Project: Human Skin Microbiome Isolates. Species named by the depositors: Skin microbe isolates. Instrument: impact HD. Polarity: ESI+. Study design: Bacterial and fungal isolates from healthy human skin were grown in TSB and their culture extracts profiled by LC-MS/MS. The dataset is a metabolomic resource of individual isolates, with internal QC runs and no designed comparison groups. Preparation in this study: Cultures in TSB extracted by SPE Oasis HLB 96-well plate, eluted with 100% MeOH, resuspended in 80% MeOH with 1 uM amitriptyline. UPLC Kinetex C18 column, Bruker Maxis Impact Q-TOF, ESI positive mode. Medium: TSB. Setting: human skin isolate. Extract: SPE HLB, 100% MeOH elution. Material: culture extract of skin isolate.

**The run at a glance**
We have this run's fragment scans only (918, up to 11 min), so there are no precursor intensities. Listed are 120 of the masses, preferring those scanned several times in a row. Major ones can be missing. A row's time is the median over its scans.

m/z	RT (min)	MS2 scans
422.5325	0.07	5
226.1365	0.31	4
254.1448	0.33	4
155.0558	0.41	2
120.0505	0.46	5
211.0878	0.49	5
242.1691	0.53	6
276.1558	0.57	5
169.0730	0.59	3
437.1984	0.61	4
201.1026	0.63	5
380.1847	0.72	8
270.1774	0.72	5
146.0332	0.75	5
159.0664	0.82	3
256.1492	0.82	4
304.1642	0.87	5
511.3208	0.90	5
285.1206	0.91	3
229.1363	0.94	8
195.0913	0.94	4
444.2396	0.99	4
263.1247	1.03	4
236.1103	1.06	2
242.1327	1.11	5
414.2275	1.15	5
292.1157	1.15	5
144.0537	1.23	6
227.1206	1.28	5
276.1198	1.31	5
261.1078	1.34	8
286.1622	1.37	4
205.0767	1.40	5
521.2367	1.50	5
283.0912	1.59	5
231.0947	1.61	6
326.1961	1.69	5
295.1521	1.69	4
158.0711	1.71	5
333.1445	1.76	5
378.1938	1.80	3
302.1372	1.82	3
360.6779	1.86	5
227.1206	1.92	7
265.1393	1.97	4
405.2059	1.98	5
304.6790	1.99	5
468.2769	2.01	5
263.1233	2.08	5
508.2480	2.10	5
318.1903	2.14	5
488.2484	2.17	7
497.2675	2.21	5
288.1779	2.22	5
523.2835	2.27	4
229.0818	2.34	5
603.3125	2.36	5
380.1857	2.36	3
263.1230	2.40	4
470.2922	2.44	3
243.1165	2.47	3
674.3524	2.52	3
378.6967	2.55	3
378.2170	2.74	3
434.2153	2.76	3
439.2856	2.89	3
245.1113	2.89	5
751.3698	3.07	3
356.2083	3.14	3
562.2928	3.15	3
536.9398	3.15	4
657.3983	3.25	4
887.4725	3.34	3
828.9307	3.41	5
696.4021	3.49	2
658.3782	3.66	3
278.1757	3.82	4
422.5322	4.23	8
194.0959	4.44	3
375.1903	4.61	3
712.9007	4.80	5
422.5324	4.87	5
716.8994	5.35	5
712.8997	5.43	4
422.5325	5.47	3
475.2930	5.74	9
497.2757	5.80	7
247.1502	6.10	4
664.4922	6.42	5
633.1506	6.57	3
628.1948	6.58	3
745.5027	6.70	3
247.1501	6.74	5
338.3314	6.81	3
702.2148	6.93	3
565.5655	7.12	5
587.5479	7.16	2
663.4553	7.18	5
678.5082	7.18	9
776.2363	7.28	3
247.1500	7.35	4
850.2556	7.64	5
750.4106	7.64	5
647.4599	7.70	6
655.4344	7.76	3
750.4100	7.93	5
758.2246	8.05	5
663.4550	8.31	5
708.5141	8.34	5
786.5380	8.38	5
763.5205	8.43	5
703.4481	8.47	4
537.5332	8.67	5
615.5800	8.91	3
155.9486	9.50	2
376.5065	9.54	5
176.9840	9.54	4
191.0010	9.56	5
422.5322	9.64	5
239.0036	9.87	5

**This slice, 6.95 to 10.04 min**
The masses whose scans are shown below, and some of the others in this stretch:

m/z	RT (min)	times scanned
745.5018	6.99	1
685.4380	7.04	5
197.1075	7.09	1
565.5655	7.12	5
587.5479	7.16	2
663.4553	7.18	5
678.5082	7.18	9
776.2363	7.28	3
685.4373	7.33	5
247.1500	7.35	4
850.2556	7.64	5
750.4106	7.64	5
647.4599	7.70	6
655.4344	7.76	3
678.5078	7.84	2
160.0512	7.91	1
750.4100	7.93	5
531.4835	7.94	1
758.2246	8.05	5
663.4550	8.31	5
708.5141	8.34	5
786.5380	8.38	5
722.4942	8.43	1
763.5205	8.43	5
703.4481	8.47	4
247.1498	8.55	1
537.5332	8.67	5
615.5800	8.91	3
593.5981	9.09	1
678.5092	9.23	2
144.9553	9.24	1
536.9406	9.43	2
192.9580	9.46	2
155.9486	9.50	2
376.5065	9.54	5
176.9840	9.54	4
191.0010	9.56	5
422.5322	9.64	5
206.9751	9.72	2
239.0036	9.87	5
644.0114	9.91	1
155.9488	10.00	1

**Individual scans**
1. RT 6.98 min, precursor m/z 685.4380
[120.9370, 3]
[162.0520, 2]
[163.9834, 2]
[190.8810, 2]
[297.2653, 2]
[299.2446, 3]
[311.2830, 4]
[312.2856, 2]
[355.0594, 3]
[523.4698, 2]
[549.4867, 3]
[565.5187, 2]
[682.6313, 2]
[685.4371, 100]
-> The ion is C42H63NaO4P+. This ion alone may not settle the call.

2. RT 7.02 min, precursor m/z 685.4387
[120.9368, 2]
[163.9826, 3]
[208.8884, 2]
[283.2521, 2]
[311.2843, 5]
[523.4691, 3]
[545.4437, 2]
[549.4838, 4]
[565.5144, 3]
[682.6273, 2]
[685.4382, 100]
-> Ion formula probably C42H63NaO4P+. This ion alone may not settle the call.

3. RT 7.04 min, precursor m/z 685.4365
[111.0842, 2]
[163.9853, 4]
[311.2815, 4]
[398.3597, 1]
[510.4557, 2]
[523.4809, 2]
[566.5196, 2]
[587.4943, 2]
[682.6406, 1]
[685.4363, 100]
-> Ion formula probably C37H67O7P2+. This scan alone may not settle the call.

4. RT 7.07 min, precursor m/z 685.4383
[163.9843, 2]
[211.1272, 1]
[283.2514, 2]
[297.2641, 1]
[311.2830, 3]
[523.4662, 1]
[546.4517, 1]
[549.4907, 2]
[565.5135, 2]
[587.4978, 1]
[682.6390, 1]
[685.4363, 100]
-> Ion formula probably C37H67O7P2+. This scan alone may not settle the call.

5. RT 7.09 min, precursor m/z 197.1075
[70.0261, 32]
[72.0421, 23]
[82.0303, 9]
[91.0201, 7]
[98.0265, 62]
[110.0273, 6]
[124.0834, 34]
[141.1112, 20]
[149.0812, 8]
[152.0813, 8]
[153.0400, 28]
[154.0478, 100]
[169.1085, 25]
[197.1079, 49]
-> No confident formula. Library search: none.

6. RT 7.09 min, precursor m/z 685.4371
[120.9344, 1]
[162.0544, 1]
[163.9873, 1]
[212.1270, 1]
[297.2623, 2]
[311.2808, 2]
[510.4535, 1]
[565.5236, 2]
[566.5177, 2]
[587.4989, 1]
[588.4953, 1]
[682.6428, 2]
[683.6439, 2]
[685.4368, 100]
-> Ion formula probably C37H67O7P2+. This scan alone may not settle the call.

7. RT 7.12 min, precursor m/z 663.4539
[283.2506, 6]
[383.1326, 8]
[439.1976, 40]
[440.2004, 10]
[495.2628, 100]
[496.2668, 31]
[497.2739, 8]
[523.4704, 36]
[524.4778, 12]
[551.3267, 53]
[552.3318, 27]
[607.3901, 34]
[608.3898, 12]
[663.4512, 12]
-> The ion is C42H64O4P+. This scan alone may not settle the call.

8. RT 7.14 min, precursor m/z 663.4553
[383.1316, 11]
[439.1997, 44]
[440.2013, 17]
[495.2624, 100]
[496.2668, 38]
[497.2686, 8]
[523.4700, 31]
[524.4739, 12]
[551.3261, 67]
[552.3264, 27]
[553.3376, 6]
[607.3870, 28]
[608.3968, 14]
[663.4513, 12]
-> The ion is C42H64O4P+. This scan alone may not settle the call.

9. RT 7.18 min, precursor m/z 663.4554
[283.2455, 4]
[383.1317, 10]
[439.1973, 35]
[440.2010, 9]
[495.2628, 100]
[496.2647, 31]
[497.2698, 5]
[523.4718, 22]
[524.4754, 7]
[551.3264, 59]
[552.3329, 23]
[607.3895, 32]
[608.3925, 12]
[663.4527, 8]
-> The ion is C42H64O4P+. This scan alone may not settle the call.

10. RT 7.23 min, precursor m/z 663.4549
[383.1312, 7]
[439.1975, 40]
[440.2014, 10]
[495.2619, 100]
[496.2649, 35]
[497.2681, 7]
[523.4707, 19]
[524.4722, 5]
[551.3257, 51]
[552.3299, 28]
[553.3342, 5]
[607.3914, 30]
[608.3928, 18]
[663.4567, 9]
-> The ion is C42H64O4P+. This scan alone may not settle the call.

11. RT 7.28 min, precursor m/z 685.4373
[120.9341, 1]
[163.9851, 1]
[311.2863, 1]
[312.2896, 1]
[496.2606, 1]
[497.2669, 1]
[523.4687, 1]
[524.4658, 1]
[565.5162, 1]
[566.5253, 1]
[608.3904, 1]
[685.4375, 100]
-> The ion is C42H63NaO4P+. This ion alone may not settle the call.

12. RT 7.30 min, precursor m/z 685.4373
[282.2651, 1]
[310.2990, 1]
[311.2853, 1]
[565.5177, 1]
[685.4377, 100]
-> Ion formula probably C37H67O7P2+. This scan alone may not settle the call.

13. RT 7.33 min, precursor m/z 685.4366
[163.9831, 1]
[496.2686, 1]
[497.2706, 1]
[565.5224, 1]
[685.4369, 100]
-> The ion is C42H63NaO4P+. This ion alone may not settle the call.

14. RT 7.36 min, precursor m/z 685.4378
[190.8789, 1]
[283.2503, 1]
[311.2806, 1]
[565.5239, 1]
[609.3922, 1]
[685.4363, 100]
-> Ion formula probably C37H67O7P2+. This scan alone may not settle the call.

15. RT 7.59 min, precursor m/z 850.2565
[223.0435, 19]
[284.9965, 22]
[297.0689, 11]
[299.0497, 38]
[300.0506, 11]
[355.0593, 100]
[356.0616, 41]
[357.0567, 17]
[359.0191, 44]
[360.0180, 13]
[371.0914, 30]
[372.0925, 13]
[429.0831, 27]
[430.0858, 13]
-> Ion formula probably C42H44NO18+. This ion alone may not settle the call.
Fragment ions:
- 284.9965 C6H7NO12+•
- 360.0180 C9H12O15+•
- 371.0914 C23H15O5+
- 429.0831 C21H17O10+

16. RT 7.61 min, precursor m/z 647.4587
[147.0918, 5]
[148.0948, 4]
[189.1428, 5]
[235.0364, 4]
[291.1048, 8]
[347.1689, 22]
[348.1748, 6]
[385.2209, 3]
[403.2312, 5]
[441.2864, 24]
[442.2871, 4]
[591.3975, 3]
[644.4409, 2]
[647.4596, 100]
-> The ion is C42H64O3P+. This scan alone may not settle the call.

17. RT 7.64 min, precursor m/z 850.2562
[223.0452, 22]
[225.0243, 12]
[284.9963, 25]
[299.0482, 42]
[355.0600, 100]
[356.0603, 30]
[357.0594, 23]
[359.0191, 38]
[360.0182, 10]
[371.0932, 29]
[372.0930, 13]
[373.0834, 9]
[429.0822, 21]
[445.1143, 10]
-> Ion formula probably C42H44NO18+. This ion alone may not settle the call.
Fragment ions:
- 223.0452 C7H11O8+
- 225.0243 C6H9O9+
- 284.9963 C6H7NO12+•
- 356.0603 C14H14NO10+
- 357.0594 C18H13O8+
- 360.0182 C9H12O15+•
- 372.0930 C15H18NO10+
- 429.0822 C21H17O10+
- 445.1143 C22H21O10+

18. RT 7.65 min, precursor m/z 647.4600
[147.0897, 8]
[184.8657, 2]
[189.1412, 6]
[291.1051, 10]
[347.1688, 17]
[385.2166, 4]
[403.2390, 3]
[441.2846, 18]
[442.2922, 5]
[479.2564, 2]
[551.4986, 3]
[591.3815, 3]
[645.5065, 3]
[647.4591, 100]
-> The ion is C42H64O3P+. This scan alone may not settle the call.

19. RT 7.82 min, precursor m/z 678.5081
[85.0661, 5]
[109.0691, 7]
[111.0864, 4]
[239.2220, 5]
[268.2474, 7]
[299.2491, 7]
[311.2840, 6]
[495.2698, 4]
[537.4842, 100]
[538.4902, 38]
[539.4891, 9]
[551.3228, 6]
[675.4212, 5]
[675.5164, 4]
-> Ion formula probably C36H73NO8P+. This ion alone may not settle the call.

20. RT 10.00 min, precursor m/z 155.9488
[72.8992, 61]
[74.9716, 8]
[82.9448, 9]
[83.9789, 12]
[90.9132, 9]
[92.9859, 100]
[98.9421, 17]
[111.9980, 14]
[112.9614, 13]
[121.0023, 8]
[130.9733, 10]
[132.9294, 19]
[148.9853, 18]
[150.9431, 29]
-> Reads as inorganic or metal-containing ion.

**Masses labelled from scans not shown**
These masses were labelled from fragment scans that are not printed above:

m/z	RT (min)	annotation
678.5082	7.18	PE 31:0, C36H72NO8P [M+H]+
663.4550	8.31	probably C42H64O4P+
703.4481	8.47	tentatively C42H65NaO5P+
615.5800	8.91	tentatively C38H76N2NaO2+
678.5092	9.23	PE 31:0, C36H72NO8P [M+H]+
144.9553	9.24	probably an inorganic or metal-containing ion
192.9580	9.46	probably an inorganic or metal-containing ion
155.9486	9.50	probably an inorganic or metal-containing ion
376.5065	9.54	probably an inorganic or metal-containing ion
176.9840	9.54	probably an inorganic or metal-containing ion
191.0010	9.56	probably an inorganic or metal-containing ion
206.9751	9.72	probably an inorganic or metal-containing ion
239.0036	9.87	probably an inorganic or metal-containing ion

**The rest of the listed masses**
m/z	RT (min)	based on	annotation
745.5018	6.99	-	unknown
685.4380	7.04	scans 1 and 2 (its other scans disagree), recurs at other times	probably C42H63NaO4P+ (perhaps background, or a peak's tail)
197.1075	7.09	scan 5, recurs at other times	unknown (perhaps background, or a peak's tail)
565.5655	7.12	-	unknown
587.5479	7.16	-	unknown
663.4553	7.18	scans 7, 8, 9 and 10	probably C42H64O4P+
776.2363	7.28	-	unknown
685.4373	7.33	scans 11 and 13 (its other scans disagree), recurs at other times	probably C42H63NaO4P+ (perhaps background, or a peak's tail)
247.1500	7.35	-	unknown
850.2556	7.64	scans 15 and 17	tentatively C42H44NO18+
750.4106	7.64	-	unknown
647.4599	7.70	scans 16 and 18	probably C42H64O3P+
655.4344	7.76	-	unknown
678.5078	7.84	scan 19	tentatively C36H73NO8P+
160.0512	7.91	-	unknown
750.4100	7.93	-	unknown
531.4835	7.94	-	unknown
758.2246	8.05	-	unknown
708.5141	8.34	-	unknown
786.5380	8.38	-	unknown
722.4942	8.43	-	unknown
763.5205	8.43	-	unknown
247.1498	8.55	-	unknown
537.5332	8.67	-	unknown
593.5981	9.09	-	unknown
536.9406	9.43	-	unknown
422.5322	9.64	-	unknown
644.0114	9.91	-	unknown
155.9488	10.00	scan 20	probably an inorganic or metal-containing ion